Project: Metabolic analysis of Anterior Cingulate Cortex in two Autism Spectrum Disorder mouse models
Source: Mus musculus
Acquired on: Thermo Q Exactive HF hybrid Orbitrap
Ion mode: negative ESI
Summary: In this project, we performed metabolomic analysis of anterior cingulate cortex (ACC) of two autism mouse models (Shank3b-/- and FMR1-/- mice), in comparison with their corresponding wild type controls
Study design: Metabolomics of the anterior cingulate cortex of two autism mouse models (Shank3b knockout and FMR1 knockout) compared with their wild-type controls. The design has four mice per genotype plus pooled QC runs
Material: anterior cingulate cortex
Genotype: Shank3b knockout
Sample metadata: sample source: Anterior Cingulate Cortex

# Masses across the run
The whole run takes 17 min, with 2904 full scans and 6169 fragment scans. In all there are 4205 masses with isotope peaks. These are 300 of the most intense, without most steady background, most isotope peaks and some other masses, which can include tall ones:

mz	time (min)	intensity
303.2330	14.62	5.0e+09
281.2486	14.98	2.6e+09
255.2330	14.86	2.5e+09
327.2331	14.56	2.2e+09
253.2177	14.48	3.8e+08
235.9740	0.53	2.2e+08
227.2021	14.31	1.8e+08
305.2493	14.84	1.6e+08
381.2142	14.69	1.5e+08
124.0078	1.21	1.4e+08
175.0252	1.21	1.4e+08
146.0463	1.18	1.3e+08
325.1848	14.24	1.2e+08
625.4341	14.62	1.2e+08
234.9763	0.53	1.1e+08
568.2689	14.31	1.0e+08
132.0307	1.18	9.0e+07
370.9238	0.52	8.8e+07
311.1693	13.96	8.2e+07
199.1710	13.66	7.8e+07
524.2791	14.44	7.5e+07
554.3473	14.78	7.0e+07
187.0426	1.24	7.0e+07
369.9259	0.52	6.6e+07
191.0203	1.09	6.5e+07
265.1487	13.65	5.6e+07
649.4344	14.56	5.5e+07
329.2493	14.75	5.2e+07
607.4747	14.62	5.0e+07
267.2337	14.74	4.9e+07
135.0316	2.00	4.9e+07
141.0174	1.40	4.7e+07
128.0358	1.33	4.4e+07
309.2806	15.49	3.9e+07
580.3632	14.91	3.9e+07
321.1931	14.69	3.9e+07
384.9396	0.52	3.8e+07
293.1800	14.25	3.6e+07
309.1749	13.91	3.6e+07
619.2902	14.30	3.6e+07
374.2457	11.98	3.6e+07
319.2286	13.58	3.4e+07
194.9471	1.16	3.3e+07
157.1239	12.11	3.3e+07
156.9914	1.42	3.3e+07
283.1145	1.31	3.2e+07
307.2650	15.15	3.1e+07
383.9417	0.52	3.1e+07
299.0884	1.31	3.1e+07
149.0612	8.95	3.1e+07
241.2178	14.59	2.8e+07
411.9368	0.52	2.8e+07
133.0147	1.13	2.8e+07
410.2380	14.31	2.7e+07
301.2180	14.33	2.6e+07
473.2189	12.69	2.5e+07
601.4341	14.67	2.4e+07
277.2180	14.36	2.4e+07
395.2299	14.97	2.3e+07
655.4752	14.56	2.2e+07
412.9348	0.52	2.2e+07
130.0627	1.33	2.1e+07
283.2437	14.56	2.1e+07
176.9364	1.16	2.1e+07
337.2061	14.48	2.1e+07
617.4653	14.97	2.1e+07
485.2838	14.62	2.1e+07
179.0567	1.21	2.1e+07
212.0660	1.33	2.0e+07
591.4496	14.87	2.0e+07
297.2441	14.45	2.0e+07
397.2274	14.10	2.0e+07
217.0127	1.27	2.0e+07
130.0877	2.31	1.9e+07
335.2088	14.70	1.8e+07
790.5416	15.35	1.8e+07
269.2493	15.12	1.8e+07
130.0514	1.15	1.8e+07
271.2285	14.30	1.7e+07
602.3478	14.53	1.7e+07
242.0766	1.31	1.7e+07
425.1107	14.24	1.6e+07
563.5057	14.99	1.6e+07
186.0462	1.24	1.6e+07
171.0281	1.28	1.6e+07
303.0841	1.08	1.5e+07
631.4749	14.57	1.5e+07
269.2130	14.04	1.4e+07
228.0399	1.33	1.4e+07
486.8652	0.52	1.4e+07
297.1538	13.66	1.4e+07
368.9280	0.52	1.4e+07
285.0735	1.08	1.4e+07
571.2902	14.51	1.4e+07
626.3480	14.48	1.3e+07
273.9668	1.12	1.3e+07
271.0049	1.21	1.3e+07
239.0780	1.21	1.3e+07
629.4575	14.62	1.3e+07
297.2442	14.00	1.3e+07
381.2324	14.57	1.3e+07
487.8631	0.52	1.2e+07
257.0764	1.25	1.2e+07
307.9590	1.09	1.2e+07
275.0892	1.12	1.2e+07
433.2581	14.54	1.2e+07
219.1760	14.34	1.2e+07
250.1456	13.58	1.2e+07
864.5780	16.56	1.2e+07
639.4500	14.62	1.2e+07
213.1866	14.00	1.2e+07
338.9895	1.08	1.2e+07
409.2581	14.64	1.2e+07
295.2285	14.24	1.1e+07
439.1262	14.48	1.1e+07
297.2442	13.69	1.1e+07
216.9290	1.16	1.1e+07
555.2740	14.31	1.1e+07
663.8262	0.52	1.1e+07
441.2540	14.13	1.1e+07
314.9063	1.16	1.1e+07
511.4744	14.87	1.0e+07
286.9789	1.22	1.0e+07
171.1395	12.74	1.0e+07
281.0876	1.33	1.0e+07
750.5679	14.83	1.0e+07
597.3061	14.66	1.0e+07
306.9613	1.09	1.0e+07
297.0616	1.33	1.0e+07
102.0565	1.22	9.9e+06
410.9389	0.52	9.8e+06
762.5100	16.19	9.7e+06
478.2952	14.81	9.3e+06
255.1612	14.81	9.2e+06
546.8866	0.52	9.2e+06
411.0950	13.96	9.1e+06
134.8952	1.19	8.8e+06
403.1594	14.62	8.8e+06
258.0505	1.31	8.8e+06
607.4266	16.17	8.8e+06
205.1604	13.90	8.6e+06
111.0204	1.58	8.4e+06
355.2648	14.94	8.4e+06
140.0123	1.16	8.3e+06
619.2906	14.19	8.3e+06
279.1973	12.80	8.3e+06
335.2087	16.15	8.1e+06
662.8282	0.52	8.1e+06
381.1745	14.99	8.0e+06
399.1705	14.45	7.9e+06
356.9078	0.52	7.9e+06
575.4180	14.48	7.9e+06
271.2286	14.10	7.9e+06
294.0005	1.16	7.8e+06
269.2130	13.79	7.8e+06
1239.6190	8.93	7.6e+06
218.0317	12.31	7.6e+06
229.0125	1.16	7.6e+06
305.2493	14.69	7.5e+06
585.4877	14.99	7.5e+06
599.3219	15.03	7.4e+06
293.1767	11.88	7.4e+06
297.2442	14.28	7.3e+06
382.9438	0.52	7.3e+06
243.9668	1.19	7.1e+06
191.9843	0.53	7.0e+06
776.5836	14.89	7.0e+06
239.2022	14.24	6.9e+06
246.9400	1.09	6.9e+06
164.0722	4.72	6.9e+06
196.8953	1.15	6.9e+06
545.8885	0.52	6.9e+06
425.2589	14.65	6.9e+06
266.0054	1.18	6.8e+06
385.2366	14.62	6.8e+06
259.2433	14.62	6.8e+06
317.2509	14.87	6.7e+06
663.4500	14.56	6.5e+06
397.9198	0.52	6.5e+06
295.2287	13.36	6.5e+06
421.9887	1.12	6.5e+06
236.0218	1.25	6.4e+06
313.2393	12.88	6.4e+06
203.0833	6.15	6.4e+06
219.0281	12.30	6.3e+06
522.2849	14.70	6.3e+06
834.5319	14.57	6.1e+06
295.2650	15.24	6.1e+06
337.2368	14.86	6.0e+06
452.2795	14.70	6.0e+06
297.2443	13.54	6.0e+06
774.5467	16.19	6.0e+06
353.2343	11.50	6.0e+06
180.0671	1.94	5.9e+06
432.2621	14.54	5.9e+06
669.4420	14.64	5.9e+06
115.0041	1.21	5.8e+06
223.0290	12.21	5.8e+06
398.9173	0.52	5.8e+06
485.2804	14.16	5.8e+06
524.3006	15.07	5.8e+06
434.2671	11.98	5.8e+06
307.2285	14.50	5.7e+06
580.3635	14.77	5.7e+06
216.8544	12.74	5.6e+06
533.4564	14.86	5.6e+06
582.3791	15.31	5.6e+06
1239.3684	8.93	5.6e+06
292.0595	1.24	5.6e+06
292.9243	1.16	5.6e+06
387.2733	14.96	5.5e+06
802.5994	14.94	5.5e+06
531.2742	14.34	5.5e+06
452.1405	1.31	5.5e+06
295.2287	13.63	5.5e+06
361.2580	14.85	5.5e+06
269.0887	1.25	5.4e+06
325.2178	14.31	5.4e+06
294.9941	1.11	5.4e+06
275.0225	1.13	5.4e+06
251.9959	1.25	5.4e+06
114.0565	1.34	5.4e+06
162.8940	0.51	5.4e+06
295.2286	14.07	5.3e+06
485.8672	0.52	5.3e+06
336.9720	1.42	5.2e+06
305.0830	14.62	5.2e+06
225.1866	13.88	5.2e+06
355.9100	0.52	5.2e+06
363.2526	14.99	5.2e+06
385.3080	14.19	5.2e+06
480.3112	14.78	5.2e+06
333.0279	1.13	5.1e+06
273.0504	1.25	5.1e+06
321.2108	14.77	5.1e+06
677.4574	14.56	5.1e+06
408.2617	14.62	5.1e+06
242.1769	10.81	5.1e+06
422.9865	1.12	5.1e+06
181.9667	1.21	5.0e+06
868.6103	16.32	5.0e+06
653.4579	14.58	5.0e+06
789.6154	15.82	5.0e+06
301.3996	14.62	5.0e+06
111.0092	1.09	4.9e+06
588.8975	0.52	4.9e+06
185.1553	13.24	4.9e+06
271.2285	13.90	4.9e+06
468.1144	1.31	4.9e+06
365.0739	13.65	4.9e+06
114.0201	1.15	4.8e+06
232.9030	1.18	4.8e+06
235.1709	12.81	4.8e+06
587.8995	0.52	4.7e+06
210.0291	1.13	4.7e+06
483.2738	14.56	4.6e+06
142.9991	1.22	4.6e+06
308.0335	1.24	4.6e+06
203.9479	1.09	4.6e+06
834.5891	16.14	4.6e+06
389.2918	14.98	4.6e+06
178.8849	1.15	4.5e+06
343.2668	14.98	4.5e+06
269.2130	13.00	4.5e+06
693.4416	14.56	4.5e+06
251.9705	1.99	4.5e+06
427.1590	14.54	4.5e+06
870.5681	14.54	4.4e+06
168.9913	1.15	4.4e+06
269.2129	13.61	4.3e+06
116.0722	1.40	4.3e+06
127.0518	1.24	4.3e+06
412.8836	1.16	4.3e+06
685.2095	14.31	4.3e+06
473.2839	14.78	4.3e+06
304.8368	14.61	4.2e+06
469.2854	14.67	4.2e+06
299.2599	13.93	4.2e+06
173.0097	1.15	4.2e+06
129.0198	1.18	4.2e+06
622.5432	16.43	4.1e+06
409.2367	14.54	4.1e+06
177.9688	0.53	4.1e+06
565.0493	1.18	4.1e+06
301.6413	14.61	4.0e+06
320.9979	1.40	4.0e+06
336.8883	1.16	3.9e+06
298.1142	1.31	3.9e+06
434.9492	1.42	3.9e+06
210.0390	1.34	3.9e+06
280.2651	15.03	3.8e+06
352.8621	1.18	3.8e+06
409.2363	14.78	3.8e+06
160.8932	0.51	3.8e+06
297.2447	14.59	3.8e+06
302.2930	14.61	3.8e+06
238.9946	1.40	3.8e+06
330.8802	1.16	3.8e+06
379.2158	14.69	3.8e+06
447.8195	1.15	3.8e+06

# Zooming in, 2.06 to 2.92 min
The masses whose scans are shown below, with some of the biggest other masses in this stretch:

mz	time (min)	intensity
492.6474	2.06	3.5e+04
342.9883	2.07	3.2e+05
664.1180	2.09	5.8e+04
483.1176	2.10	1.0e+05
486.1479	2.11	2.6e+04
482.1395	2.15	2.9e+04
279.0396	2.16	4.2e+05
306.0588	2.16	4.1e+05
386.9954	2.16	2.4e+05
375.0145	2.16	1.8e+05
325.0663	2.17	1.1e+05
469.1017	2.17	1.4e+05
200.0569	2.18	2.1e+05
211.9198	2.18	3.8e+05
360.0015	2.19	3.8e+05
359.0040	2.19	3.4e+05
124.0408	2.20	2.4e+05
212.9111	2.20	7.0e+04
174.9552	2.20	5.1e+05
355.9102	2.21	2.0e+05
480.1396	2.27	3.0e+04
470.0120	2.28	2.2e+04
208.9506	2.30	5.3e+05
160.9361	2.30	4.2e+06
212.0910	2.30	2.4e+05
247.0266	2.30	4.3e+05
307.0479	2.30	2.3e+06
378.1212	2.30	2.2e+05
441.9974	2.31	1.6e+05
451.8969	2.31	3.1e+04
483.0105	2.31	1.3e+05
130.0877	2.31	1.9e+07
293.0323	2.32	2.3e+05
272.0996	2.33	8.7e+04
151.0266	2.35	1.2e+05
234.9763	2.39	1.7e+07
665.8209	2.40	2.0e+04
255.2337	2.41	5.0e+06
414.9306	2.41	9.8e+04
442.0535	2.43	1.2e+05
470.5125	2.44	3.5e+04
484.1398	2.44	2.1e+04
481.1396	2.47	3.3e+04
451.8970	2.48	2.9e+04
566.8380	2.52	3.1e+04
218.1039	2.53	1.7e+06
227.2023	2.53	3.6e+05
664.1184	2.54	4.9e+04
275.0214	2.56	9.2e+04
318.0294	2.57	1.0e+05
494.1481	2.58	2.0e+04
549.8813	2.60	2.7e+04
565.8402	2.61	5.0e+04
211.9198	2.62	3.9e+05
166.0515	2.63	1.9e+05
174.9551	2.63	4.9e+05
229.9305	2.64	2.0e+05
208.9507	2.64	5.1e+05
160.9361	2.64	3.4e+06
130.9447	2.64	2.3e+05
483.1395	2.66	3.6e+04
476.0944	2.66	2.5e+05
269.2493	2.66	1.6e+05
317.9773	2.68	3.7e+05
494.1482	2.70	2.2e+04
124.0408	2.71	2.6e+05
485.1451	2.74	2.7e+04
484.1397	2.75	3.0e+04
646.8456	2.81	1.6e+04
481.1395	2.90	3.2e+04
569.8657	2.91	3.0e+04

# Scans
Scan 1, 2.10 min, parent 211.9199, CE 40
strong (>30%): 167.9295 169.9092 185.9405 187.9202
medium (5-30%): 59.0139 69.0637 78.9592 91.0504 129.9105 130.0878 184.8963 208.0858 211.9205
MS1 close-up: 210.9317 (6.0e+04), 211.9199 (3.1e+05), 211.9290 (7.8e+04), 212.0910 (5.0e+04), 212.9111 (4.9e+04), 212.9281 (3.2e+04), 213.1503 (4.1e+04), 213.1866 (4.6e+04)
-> Reads as inorganic or metal-containing ion.

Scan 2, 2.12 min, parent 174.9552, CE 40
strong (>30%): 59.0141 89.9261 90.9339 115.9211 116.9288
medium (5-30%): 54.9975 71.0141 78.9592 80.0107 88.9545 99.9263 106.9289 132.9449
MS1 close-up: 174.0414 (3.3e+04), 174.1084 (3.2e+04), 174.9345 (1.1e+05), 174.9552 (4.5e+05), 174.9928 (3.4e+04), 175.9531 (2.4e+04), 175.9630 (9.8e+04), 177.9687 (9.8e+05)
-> Reads as inorganic or metal-containing ion.

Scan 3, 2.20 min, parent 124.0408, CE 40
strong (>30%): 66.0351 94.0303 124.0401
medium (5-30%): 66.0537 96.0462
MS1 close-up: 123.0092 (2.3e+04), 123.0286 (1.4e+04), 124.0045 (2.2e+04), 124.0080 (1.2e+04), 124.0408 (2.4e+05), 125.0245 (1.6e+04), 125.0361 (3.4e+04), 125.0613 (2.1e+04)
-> Ion C6H6NO2-, likely [M-H]- of C6H7NO2; structure open. Likely class: Organooxygen compounds.
Possible structures for C6H7NO2 [M-H]- (probability):
- 5-(hydroxymethyl)-1H-pyrrole-2-carbaldehyde, O=Cc1ccc(CO)[nH]1, p=0.24
- 4-(hydroxymethyl)-1H-pyrrole-2-carbaldehyde, O=Cc1cc(CO)c[nH]1, p=0.13
- 3-(hydroxymethyl)-1H-pyrrole-2-carbaldehyde, O=Cc1[nH]ccc1CO, p=0.09
- other, p=0.54
Assigned peaks:
- 66.0351 = C4H4N- loss of C2H2O2
- 94.0303 = C5H4NO- loss of CH2O
- 96.0462 = C5H6NO- loss of CO
- 124.0401 = C6H6NO2- precursor

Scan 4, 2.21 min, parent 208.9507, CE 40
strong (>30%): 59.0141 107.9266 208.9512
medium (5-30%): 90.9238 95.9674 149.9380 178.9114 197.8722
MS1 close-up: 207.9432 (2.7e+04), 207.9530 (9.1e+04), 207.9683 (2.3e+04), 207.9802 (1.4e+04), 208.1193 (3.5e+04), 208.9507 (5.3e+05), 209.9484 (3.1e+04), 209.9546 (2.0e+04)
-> Reads as inorganic or metal-containing ion.

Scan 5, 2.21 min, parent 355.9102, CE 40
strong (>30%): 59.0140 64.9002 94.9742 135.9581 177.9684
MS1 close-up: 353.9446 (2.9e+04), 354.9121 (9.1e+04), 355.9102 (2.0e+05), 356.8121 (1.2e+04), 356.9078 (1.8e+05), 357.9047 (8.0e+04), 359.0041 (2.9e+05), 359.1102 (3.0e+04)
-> Reads as inorganic or metal-containing ion.

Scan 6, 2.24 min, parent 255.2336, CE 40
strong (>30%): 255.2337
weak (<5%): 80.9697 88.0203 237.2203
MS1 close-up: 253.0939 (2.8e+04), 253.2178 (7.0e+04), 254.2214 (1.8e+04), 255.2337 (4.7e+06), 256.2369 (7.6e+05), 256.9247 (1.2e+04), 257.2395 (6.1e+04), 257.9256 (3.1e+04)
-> Best ion formula, uncertain: C16H31O2-.

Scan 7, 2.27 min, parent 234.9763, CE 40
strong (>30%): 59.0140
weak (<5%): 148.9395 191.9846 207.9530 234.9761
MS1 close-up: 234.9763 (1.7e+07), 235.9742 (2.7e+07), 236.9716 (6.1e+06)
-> Tentative formulas, best first: C6H4ClN2O6-, score 0.11. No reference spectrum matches.

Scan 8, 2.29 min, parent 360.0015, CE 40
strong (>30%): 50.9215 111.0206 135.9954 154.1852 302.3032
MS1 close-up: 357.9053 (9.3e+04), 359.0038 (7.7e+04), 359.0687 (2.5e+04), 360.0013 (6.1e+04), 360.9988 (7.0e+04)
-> Reads as inorganic or metal-containing ion. A better scan would help confirm this.

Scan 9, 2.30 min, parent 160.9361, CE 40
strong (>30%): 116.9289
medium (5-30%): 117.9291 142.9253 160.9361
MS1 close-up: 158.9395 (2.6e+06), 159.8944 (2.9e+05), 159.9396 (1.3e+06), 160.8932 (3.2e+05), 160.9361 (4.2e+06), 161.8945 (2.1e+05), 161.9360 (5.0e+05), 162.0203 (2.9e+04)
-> Reads as inorganic or metal-containing ion.

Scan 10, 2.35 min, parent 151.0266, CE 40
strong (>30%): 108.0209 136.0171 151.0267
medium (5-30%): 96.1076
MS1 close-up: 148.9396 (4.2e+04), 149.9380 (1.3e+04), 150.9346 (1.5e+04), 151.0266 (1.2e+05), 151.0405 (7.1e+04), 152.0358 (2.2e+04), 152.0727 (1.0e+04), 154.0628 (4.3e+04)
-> Ion C5H3N4O2-, likely [M-H]- of C5H4N4O2; structure open.
Possible structures for C5H4N4O2 [M-H]- (probability):
- Oxypurinol, O=c1nc2[nH][nH]cc-2c(=O)[nH]1, p=0.44
- other, p=0.56
Assigned peaks:
- 108.0209 = C4H2N3O- loss of HNCO
- 151.0267 = C5H3N4O2- precursor

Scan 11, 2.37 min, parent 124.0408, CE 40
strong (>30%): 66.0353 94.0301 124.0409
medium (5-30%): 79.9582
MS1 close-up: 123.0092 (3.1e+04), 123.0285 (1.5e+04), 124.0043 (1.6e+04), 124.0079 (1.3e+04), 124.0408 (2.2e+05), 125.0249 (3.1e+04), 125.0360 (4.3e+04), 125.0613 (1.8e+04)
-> Ion C6H6NO2-, likely [M-H]- of C6H7NO2; structure open.
Assigned peaks:
- 66.0353 = C4H4N- loss of C2H2O2
- 94.0301 = C5H4NO- loss of CH2O
- 124.0409 = C6H6NO2- precursor

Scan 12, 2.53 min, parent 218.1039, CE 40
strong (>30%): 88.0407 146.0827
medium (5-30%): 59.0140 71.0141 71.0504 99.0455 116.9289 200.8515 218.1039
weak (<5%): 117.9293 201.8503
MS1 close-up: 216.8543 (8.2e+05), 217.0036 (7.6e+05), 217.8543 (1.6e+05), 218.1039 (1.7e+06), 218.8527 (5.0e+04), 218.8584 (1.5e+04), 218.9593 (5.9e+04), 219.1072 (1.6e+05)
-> [M-H]- of pantothenic acid (C9H17NO5); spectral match. CC(C)(CO)C(O)C(=O)NCCC(=O)O No standard was run, so an isomer is possible.
Assigned peaks:
- 59.0140 = C2H3O2- acetate or sugar cross-ring ion
- 71.0141 = C3H3O2-
- 71.0504 = C4H7O- from *C(C)(C)CO
- 88.0407 = C3H6NO2-
- 99.0455 = C5H7O2-
- 146.0827 = C6H12NO3- from *NC(=O)C(O)C(C)(C)CO
- 218.1039 = C9H16NO5- precursor

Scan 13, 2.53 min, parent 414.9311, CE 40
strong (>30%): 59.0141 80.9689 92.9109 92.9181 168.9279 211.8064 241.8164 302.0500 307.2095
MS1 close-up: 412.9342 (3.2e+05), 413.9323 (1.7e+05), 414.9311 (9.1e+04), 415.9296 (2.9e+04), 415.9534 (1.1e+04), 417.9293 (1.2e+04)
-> Reads as inorganic or metal-containing ion.

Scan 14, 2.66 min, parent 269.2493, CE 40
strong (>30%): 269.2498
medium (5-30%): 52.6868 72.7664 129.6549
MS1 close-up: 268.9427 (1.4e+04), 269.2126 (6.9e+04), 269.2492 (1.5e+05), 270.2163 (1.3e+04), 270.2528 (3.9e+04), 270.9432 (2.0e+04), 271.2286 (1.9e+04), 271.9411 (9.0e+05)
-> Best ion formula, uncertain: C17H33O2-. A better scan would help confirm this.

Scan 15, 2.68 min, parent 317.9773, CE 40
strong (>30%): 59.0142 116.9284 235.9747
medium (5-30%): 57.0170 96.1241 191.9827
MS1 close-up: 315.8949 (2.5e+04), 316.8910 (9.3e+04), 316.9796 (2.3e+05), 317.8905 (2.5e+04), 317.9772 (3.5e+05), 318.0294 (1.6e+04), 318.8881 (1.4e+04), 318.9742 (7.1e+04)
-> Reads as inorganic or metal-containing ion.

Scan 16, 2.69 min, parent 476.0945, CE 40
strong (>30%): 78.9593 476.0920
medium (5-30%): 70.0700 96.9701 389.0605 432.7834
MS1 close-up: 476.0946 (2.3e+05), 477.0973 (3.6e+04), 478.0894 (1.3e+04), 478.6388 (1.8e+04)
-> Reads as inorganic or metal-containing ion.

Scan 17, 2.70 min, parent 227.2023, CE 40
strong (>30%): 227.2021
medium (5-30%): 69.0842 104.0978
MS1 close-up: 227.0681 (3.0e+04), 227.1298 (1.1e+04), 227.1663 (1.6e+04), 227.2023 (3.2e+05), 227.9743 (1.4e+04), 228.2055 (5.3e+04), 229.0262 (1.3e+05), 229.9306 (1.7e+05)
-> Best ion formula, uncertain: C14H27O2-. A better scan would help confirm this.

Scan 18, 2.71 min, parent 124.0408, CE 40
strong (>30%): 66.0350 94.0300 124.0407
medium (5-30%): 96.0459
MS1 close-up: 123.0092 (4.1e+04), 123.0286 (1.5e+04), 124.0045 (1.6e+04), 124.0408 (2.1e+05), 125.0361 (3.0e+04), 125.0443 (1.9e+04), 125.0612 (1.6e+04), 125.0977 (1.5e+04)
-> Ion C6H6NO2-, likely [M-H]- of C6H7NO2; structure open.
Possible structures for C6H7NO2 [M-H]- (probability):
- 5-(hydroxymethyl)-1H-pyrrole-2-carbaldehyde, O=Cc1ccc(CO)[nH]1, p=0.24
- 4-(hydroxymethyl)-1H-pyrrole-2-carbaldehyde, O=Cc1cc(CO)c[nH]1, p=0.13
- 3-(hydroxymethyl)-1H-pyrrole-2-carbaldehyde, O=Cc1[nH]ccc1CO, p=0.09
- other, p=0.54
Assigned peaks:
- 66.0350 = C4H4N- loss of C2H2O2
- 94.0300 = C5H4NO- loss of CH2O
- 96.0459 = C5H6NO- loss of CO
- 124.0407 = C6H6NO2- precursor

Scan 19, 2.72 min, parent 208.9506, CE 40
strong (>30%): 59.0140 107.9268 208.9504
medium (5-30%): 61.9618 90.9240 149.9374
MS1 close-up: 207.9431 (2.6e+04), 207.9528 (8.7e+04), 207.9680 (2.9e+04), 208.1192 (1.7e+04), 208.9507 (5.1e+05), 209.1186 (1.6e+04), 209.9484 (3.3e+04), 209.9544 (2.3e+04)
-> Reads as inorganic or metal-containing ion.

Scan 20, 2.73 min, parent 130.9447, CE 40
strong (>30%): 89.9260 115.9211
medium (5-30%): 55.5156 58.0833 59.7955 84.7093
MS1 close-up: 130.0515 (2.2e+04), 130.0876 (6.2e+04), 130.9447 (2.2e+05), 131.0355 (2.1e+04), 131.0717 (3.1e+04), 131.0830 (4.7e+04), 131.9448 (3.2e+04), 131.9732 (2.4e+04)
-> Reads as inorganic or metal-containing ion. A better scan would help confirm this.

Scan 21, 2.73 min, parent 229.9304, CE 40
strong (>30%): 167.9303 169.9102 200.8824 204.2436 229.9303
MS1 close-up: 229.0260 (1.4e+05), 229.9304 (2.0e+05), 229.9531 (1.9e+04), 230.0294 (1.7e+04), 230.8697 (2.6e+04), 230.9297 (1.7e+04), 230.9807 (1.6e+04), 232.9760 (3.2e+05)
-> Reads as inorganic or metal-containing ion.

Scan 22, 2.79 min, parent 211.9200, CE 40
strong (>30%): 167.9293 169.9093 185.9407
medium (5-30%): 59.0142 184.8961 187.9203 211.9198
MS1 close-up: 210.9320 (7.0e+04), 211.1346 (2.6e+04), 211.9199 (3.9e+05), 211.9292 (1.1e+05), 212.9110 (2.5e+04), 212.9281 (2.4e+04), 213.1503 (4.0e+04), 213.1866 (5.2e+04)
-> Reads as inorganic or metal-containing ion.

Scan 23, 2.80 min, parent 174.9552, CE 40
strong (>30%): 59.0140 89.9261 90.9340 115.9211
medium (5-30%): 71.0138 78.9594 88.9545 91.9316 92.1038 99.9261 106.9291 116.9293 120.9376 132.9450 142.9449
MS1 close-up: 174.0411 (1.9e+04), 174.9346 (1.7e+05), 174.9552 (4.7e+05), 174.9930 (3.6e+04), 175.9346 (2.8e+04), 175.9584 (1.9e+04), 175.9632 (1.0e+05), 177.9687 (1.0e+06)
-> Reads as inorganic or metal-containing ion.

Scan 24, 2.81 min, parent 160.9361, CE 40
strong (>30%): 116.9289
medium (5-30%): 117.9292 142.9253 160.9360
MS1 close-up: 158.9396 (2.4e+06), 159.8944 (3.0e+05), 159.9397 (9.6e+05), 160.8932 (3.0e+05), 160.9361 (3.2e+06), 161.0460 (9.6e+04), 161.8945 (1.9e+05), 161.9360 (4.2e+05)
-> Reads as inorganic or metal-containing ion.

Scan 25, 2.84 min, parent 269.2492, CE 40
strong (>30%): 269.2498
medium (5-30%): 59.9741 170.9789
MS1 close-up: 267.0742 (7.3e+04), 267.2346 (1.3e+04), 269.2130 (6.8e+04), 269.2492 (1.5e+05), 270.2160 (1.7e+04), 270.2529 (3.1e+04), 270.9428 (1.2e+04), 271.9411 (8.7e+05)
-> Best ion formula, uncertain: C17H33O2-. A better scan would help confirm this.

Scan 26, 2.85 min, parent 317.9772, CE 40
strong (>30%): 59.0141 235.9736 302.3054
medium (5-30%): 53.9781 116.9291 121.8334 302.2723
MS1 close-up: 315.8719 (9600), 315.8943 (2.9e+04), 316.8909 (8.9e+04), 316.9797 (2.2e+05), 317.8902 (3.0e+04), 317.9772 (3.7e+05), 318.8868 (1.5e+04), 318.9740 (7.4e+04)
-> Likely salt cluster ion: C6H11NO8PNaK-.

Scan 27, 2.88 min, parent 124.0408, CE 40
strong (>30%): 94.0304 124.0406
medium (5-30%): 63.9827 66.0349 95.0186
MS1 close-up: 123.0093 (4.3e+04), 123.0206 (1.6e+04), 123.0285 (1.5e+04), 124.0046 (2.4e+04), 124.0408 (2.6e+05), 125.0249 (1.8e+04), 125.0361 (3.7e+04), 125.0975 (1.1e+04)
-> Ion C6H6NO2-, likely [M-H]- of C6H7NO2; structure open.
Assigned peaks:
- 66.0349 = C4H4N- loss of C2H2O2
- 94.0304 = C5H4NO- loss of CH2O
- 124.0406 = C6H6NO2- precursor

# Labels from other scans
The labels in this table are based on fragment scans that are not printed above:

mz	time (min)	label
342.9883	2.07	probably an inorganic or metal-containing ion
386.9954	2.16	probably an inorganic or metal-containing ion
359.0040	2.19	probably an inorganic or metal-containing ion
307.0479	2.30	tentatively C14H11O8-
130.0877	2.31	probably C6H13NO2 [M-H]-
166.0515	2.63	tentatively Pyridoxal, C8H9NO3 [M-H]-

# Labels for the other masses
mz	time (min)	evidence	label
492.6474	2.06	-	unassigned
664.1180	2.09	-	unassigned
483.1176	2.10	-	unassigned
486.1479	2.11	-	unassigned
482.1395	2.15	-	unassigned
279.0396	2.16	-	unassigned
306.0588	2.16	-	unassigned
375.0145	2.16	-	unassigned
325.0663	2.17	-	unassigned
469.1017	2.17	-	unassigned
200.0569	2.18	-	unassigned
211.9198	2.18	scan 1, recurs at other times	probably an inorganic or metal-containing ion (perhaps background, or a peak's tail)
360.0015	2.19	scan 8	probably an inorganic or metal-containing ion
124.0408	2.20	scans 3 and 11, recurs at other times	probably C6H7NO2 [M-H]- (perhaps background, or a peak's tail)
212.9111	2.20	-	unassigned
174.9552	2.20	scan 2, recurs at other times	probably an inorganic or metal-containing ion (perhaps background, or a peak's tail)
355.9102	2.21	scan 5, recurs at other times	probably an inorganic or metal-containing ion (perhaps background, or a peak's tail)
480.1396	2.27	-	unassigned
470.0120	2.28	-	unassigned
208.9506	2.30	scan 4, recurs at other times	probably an inorganic or metal-containing ion (perhaps background, or a peak's tail)
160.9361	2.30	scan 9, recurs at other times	probably an inorganic or metal-containing ion (perhaps background, or a peak's tail)
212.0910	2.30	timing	probably [M-H+CH3COONa]- of the molecule that gives 130.0877 (C6H13NO2)
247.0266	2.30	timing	probably [M-H]- of the molecule that gives 307.0479 (tentatively C12H8O6)
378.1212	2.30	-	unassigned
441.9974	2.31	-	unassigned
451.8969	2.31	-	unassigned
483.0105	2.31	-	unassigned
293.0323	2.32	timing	probably [M+HCOO]- of the molecule that gives 307.0479 (tentatively C12H8O6)
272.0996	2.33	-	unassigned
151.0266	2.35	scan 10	probably C5H4N4O2 [M-H]-
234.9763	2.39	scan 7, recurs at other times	unassigned (perhaps background, or a peak's tail)
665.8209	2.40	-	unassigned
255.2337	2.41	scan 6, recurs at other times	tentatively C16H31O2- (perhaps background, or a peak's tail)
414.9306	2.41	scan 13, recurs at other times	probably an inorganic or metal-containing ion (perhaps background, or a peak's tail)
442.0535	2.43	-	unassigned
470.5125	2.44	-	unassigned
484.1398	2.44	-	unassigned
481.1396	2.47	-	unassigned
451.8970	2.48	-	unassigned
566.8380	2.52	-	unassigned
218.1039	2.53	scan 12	putatively pantothenic acid, C9H17NO5 [M-H]-
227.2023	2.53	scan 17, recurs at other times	tentatively C14H27O2- (perhaps background, or a peak's tail)
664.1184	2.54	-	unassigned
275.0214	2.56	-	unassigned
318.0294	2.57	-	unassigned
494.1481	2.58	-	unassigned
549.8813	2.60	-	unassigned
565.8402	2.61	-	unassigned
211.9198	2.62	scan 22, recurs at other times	probably an inorganic or metal-containing ion (perhaps background, or a peak's tail)
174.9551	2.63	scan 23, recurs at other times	probably an inorganic or metal-containing ion (perhaps background, or a peak's tail)
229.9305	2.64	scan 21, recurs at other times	probably an inorganic or metal-containing ion (perhaps background, or a peak's tail)
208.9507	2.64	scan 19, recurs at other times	probably an inorganic or metal-containing ion (perhaps background, or a peak's tail)
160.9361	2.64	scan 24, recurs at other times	probably an inorganic or metal-containing ion (perhaps background, or a peak's tail)
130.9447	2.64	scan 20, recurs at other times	probably an inorganic or metal-containing ion (perhaps background, or a peak's tail)
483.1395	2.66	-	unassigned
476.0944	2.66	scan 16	probably an inorganic or metal-containing ion
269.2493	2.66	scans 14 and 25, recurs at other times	tentatively C17H33O2- (perhaps background, or a peak's tail)
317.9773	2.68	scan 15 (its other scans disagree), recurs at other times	probably an inorganic or metal-containing ion (perhaps background, or a peak's tail)
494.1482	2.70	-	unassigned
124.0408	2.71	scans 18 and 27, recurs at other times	probably C6H7NO2 [M-H]- (perhaps background, or a peak's tail)
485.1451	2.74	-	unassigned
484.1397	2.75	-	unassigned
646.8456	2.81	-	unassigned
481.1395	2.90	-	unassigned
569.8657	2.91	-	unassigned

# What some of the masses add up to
- At 2.30 min, 3 masses probably come from one molecule, C12H8O6: 307.0479 [M+CH3COO]-, 247.0266 [M-H]- and 293.0323 [M+HCOO]-.
- At 2.31 min, 2 masses probably come from one molecule, C6H13NO2: 130.0877 [M-H]- and 212.0910 [M-H+CH3COONa]-.